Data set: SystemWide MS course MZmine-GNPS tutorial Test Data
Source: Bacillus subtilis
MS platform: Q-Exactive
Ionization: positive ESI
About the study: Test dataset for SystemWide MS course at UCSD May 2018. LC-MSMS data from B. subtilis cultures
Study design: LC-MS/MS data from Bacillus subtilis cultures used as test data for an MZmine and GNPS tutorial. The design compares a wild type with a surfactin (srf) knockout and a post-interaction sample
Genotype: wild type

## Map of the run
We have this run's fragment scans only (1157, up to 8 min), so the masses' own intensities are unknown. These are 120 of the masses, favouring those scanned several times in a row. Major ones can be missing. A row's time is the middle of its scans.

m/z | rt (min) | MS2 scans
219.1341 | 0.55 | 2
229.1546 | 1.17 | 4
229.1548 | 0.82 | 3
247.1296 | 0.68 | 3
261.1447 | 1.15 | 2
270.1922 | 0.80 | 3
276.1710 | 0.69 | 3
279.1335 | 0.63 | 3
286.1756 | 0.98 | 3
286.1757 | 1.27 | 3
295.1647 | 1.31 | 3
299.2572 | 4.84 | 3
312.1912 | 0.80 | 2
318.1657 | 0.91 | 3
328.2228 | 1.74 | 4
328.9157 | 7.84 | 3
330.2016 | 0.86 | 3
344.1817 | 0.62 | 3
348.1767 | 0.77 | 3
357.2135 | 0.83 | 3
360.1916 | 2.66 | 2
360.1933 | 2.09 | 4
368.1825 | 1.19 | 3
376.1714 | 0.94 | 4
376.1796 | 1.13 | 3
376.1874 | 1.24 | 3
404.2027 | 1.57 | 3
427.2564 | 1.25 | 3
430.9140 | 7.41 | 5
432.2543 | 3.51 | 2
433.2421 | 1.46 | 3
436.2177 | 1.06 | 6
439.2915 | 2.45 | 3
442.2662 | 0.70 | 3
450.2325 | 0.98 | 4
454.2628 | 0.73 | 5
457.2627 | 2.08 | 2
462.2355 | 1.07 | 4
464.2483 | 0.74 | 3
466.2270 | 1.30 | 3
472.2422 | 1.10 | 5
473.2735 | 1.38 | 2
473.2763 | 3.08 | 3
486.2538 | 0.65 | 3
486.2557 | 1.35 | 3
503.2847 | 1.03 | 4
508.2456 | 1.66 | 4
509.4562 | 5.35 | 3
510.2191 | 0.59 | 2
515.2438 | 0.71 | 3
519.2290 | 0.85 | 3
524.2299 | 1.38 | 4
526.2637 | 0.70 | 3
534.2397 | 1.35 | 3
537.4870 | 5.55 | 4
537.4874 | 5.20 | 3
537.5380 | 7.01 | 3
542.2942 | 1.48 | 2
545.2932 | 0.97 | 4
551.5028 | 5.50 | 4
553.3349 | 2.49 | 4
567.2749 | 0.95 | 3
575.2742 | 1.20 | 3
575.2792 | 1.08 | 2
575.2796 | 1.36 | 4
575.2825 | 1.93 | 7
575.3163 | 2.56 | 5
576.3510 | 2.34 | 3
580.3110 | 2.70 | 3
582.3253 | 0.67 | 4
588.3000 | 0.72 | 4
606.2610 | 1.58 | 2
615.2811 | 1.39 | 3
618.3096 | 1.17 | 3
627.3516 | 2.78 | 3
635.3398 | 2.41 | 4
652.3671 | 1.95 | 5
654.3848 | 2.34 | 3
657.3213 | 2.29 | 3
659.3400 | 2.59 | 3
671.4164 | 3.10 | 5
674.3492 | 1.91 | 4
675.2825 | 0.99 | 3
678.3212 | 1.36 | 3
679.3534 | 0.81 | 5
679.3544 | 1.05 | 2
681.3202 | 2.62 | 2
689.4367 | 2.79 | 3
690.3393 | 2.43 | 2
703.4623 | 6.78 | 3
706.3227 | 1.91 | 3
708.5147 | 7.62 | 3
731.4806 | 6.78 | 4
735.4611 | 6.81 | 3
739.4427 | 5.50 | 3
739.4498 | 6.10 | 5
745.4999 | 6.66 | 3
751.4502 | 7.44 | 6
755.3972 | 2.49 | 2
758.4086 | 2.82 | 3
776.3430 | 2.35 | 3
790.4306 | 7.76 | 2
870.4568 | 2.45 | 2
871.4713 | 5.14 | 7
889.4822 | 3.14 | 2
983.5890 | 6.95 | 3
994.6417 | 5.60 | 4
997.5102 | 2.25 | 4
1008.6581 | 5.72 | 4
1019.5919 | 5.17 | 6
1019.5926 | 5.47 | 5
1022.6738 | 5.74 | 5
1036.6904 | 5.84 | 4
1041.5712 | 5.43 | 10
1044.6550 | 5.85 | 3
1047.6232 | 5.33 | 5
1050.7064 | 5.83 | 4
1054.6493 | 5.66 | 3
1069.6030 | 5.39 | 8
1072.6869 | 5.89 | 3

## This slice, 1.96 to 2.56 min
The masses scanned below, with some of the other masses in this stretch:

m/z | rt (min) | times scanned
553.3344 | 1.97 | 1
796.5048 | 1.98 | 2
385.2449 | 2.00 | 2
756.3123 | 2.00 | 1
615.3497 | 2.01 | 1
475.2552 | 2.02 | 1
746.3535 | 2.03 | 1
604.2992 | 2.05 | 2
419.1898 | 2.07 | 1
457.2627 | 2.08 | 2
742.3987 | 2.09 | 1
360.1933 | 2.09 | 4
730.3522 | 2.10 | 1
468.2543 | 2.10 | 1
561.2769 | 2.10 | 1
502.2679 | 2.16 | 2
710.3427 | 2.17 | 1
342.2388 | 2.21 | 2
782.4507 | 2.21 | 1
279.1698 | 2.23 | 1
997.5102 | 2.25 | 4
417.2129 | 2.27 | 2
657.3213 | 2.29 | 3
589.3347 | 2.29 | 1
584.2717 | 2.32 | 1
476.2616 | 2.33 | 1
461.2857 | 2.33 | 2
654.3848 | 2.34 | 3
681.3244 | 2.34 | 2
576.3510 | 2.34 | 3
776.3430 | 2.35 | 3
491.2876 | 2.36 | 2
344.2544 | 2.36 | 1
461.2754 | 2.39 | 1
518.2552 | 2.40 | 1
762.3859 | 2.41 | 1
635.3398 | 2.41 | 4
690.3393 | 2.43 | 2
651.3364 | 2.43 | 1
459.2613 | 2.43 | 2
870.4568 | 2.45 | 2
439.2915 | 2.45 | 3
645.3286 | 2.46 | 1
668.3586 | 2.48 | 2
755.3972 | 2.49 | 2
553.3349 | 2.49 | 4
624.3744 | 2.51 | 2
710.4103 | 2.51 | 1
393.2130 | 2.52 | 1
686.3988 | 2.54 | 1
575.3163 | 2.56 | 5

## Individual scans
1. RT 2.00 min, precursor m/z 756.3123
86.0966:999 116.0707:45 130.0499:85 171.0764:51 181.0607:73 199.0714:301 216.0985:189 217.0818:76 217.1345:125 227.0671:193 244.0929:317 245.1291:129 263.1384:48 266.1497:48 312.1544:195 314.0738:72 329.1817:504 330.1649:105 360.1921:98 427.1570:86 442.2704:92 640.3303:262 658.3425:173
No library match. Formula: undetermined. Fragments with one fitting formula: 171.0764 C7H11N2O3+, 130.0499 C5H8NO3+, 86.0966 C5H12N+.

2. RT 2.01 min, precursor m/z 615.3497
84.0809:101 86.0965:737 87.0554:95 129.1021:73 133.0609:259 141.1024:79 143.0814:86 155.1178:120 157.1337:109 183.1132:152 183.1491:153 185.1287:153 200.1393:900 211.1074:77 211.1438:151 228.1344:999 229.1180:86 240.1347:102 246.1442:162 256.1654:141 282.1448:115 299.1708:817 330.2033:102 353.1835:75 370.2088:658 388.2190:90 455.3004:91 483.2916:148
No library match. Ranked ion formulas (unconfirmed): C31H47N6O7+ 0.08. Fragments with one fitting formula: 157.1337 C8H17N2O+, 155.1178 C8H15N2O+, 143.0814 C6H11N2O2+, 141.1024 C7H13N2O+, 129.1021 C6H13N2O+, 87.0554 C3H7N2O+, 86.0965 C5H12N+, 84.0809 C5H10N+.

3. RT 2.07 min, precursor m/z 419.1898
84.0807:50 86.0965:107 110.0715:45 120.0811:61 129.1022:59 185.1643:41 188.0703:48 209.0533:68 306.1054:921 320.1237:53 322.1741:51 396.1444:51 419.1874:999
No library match. Formula: undetermined. Fragments with one fitting formula: 129.1022 C6H13N2O+, 120.0811 C8H10N+, 86.0965 C5H12N+, 84.0807 C5H10N+.

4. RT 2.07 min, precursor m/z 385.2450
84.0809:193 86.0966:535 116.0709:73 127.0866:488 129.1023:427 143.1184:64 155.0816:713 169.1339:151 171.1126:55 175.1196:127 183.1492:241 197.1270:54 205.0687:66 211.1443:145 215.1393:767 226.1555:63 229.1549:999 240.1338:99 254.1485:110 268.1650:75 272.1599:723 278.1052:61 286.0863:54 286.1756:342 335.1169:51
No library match. Ranked ion formulas (unconfirmed): C18H33N4O5+ 0.48. Fragments with one fitting formula: 169.1339 C9H17N2O+, 155.0816 C7H11N2O2+, 143.1184 C7H15N2O+, 129.1023 C6H13N2O+, 127.0866 C6H11N2O+, 116.0709 C5H10NO2+, 86.0966 C5H12N+, 84.0809 C5H10N+.

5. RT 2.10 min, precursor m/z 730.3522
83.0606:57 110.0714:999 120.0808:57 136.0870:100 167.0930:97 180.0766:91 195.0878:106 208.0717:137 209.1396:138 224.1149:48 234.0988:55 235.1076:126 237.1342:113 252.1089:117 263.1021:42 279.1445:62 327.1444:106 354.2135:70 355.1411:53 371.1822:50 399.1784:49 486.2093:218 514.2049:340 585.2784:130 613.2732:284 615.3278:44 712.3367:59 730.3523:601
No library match. Formula: undetermined. Fragments with one fitting formula: 167.0930 C7H11N4O+, 136.0870 C7H10N3+, 120.0808 C8H10N+, 110.0714 C5H8N3+, 83.0606 C4H7N2+.

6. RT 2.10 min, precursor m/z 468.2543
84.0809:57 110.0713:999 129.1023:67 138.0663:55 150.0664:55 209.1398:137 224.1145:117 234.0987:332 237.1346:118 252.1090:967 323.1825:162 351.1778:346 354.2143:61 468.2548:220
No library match. Formula: undetermined. Fragments with one fitting formula: 138.0663 C6H8N3O+, 129.1023 C6H13N2O+, 110.0713 C5H8N3+, 84.0809 C5H10N+.

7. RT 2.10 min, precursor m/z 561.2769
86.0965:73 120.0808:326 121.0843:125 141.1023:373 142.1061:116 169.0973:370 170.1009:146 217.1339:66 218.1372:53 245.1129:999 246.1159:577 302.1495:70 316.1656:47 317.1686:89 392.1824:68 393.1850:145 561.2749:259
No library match. Formula: undetermined. Fragments with one fitting formula: 169.0973 C8H13N2O2+, 141.1023 C7H13N2O+, 120.0808 C8H10N+, 86.0965 C5H12N+.

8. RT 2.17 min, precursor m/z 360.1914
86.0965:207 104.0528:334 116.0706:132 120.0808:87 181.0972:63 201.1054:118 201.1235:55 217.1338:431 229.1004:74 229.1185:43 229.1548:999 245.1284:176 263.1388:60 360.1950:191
Tentatively Pro-Phe-Pro, O=C(NC(Cc1ccccc1)C(=O)N1CCCC1C(=O)O)C1CCCN1 or a related isomer (C19H25N3O4, [M+H]+). This scan alone may not settle the call.
Structure candidates for C19H25N3O4 [M+H]+, most likely first: Pro-Phe-Pro, O=C(NC(Cc1ccccc1)C(=O)N1CCCC1C(=O)O)C1CCCN1, p=0.36; none of these, p=0.64
Assigned peaks: 86.0965 = C5H12N+; 116.0706 = C5H10NO2+; 120.0808 = C8H10N+; 181.0972 = C9H13N2O2+; 201.1235 = C9H17N2O3+; 217.1338 = C13H17N2O+; 229.1004 = C18H13+; 229.1185 = C10H17N2O4+; 229.1548 = C11H21N2O3+; 245.1284 = C14H17N2O2+; 263.1388 = C14H19N2O3+; 360.1950 = precursor

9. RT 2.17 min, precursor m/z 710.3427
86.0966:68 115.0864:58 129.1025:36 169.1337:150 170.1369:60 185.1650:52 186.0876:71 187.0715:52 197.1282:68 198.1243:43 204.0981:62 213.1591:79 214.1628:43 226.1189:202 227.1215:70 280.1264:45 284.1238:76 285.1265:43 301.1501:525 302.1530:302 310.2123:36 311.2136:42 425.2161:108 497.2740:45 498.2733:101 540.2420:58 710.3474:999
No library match. Ranked ion formulas (unconfirmed): C39H49N3NaO8+ 0.08. Fragments with one fitting formula: 169.1337 C9H17N2O+, 129.1025 C6H13N2O+, 115.0864 C5H11N2O+, 86.0966 C5H12N+.

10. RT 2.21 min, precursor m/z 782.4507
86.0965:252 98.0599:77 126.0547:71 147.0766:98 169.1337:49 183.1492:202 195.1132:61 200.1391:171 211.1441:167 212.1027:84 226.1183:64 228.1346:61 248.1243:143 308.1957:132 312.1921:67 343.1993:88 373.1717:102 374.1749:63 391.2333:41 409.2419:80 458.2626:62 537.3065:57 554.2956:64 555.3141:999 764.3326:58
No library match. Formula: undetermined. Fragments with one fitting formula: 147.0766 C5H11N2O3+, 126.0547 C6H8NO2+, 98.0599 C5H8NO+, 86.0965 C5H12N+.

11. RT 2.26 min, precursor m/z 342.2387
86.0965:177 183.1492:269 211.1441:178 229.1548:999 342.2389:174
diprotin A, C17H31N3O4, [M+H]+, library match (level 2). SMILES CCC(C)C(N)C(=O)N1CCCC1C(=O)NC(C(=O)O)C(C)CC No standard was run, so an isomer is possible.
Assigned peaks: 86.0965 = C5H12N+; 183.1492 = C10H19N2O+; 211.1441 = C11H19N2O2+; 229.1548 = C11H21N2O3+; 342.2389 = precursor

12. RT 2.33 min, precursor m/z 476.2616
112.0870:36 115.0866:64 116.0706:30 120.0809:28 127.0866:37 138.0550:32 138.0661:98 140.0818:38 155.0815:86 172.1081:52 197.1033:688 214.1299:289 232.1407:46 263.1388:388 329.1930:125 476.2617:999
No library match. Formula: undetermined. Fragments with one fitting formula: 172.1081 C7H14N3O2+, 155.0815 C7H11N2O2+, 140.0818 C6H10N3O+, 138.0661 C6H8N3O+, 127.0866 C6H11N2O+, 115.0866 C5H11N2O+, 112.0870 C5H10N3+.

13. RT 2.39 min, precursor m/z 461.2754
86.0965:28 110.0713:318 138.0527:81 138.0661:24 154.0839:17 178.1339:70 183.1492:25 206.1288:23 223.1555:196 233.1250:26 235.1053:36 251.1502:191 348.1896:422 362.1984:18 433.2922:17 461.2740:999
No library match. Formula: undetermined. Fragments with one fitting formula: 138.0661 C6H8N3O+, 110.0713 C5H8N3+, 86.0965 C5H12N+.

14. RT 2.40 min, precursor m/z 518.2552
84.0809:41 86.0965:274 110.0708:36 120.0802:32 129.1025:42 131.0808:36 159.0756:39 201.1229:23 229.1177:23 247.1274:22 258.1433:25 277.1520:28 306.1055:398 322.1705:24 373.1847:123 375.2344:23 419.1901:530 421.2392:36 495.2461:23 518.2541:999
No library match. Formula: undetermined. Fragments with one fitting formula: 129.1025 C6H13N2O+, 120.0802 C8H10N+, 110.0708 C5H8N3+, 86.0965 C5H12N+, 84.0809 C5H10N+.

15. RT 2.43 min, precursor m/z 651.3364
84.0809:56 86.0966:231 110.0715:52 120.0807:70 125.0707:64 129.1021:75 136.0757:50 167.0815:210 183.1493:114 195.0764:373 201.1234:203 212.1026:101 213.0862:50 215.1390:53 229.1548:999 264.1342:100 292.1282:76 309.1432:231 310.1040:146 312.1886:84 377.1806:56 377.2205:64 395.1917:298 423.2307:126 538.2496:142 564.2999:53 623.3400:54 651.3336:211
Tentative composition C30H47N6O10+. Another ion of the same compound would help confirm this.
Assigned peaks: 84.0809 = C5H10N+; 86.0966 = C5H12N+; 110.0715 = C5H8N3+; 120.0807 = C8H10N+; 125.0707 = C6H9N2O+; 129.1021 = C6H13N2O+; 136.0757 = C8H10NO+; 167.0815 = C8H11N2O2+; 183.1493 = C10H19N2O+; 195.0764 = C9H11N2O3+; 201.1234 = C9H17N2O3+; 212.1026 = C9H14N3O3+; 213.0862 = C9H13N2O4+; 215.1390 = C10H19N2O3+; 229.1548 = C11H21N2O3+; 264.1342 = C13H18N3O3+; 310.1040 = C13H16N3O6+; 312.1886 = C10H26N5O6+; 423.2307 = C28H29N3O+•; 538.2496 = C24H36N5O9+; 623.3400 = C29H47N6O9+; 651.3336 = precursor

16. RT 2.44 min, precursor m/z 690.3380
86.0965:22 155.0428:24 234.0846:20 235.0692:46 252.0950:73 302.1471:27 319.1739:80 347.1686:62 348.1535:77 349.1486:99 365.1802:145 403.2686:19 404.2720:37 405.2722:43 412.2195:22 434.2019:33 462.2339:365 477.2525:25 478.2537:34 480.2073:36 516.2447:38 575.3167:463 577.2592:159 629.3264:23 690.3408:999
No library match. Ranked ion formulas (unconfirmed): C38H48N3O9+ 0.10.

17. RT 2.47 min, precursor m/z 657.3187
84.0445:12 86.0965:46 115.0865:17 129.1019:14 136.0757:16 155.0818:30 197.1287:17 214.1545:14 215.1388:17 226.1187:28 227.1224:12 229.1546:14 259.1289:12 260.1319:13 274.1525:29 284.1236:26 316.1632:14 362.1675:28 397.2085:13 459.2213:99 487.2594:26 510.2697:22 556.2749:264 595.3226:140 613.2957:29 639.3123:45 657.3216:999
C30H46N6NaO9+; most likely C30H46N6O9 as [M+Na]+. No structure assigned.
Structure candidates for C30H46N6O9 [M+Na]+, most likely first: CCC(C)C(NC(=O)C1CCCN1C(=O)C1CCC(=O)N1)C(=O)N1CCCC1C(=O)N1CCCC1C(=O)NC(C(=O)O)C(C)O (in silico), p=0.07; CC(C)CC(NC(=O)C1CCCN1C(=O)C1CCC(=O)N1)C(=O)N1CCCC1C(=O)N1CCCC1C(=O)NC(C(=O)O)C(C)O (in silico), p=0.05; none of these, p=0.88
Assigned peaks: 84.0445 = C4H6NO+; 86.0965 = C5H12N+; 115.0865 = C5H11N2O+; 129.1019 = C6H13N2O+; 136.0757 = C8H10NO+; 155.0818 = C7H11N2O2+; 197.1287 = C10H17N2O2+; 214.1545 = C10H20N3O2+; 215.1388 = C10H19N2O3+; 226.1187 = C10H16N3O3+; 229.1546 = C11H21N2O3+; 274.1525 = C13H21N3NaO2+; 284.1236 = C12H18N3O5+; 316.1632 = C15H23N3NaO3+; 595.3226 = C29H44N6NaO6+; 613.2957 = C28H42N6NaO8+; 639.3123 = C30H44N6NaO8+; 657.3216 = precursor

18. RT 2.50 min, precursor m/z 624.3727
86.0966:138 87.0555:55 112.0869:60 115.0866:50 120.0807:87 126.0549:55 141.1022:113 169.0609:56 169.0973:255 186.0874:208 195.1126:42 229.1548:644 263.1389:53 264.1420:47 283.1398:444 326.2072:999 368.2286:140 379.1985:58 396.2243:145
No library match. Formula: undetermined. Fragments with one fitting formula: 169.0973 C8H13N2O2+, 169.0609 C7H9N2O3+, 141.1022 C7H13N2O+, 126.0549 C6H8NO2+, 120.0807 C8H10N+, 115.0866 C5H11N2O+, 112.0869 C5H10N3+, 87.0555 C3H7N2O+, 86.0966 C5H12N+.

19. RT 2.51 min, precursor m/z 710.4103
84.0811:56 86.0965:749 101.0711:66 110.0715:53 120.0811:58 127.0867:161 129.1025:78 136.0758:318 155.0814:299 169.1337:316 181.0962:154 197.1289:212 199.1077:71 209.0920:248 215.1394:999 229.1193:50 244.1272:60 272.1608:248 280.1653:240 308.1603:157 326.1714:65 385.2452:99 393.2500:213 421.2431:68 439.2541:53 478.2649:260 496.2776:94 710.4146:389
Tentatively CC(C)CC(NC(=O)C(NC(=O)C1CCCN1C(=O)C(N)CCC(=O)O)C(C)C)C(=O)NCC(=O)N1CCCC1C(=O)NC(C(=O)O)C(C)C or a related isomer (C33H55N7O10, [M+H]+).
Assigned peaks: 84.0811 = C5H10N+; 86.0965 = C5H12N+; 101.0711 = C4H9N2O+; 110.0715 = C5H8N3+; 120.0811 = C8H10N+; 127.0867 = C6H11N2O+; 129.1025 = C6H13N2O+; 136.0758 = C8H10NO+; 155.0814 = C7H11N2O2+; 169.1337 = C9H17N2O+; 181.0962 = C7H11N5O+•; 197.1289 = C10H17N2O2+; 199.1077 = C9H15N2O3+; 209.0920 = C10H13N2O3+; 215.1394 = C10H19N2O3+; 280.1653 = C14H22N3O3+; 308.1603 = C15H22N3O4+; 385.2452 = C18H33N4O5+; 496.2776 = C23H38N5O7+; 710.4146 = precursor

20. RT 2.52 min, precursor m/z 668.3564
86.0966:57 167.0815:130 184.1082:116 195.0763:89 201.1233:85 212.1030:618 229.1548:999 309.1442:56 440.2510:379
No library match. Formula: undetermined. Fragments with one fitting formula: 167.0815 C8H11N2O2+, 86.0966 C5H12N+.

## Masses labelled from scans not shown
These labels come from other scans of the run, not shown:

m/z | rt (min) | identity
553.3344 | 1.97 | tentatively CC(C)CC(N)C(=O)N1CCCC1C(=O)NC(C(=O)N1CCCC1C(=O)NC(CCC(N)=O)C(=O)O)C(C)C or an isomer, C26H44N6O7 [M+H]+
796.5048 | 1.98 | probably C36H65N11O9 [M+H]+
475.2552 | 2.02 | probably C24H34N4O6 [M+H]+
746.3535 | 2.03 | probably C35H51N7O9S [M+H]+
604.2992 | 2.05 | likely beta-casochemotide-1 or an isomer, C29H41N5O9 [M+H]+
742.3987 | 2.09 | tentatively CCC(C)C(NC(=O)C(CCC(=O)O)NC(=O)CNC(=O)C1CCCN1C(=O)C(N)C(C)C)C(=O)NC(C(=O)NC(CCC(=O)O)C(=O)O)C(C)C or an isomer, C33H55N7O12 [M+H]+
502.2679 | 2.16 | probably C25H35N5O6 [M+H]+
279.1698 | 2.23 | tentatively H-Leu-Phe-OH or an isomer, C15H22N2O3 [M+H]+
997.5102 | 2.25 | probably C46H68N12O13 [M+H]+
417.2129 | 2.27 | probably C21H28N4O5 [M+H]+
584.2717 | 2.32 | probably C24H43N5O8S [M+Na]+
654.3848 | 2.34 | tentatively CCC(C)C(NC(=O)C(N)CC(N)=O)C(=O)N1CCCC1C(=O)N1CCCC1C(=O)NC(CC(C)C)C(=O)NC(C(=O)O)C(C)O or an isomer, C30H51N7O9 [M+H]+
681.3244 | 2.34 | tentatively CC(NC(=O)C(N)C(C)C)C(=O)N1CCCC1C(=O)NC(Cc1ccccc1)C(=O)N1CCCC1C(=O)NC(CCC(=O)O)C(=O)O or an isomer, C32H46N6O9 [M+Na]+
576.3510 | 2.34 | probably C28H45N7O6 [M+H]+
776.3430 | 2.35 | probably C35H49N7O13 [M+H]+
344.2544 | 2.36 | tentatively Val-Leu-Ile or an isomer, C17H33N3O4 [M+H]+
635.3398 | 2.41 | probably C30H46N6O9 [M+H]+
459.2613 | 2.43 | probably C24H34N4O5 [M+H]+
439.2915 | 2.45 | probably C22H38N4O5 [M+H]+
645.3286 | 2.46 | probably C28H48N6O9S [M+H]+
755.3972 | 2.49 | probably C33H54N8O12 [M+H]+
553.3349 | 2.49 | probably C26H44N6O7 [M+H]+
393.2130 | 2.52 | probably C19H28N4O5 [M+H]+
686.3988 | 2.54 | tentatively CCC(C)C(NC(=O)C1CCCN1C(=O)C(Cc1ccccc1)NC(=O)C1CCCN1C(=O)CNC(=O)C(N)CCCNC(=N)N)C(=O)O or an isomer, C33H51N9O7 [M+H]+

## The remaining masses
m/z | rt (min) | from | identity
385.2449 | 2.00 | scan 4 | unknown
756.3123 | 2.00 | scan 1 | unknown
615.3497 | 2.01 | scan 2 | unknown
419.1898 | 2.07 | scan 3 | unknown
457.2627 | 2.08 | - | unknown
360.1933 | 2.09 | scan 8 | tentatively Pro-Phe-Pro or an isomer, C19H25N3O4 [M+H]+
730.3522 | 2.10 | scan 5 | unknown
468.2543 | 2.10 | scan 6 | unknown
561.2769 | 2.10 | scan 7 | unknown
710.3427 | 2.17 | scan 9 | unknown
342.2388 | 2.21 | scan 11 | putatively diprotin A or an isomer, C17H31N3O4 [M+H]+
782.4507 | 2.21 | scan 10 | unknown
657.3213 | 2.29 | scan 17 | probably C30H46N6O9 [M+Na]+
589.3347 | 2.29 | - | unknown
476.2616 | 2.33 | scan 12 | unknown
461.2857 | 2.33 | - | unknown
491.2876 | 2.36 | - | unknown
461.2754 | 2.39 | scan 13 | unknown
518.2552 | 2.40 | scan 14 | unknown
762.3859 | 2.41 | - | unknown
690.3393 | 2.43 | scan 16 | unknown
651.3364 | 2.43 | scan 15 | tentatively C30H47N6O10+
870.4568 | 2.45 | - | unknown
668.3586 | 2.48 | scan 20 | unknown
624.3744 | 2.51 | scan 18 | unknown
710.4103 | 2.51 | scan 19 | tentatively CC(C)CC(NC(=O)C(NC(=O)C1CCCN1C(=O)C(N)CCC(=O)O)C(C)C)C(=O)NCC(=O)N1CCCC1C(=O)NC(C(=O)O)C(C)C or an isomer, C33H55N7O10 [M+H]+
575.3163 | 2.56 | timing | probably [M+Na]+ of the molecule that gives 553.3349 (C26H44N6O7)

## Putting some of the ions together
- At 2.49 min, 2 masses probably come from one molecule, C26H44N6O7: 553.3349 [M+H]+ and 575.3163 [M+Na]+.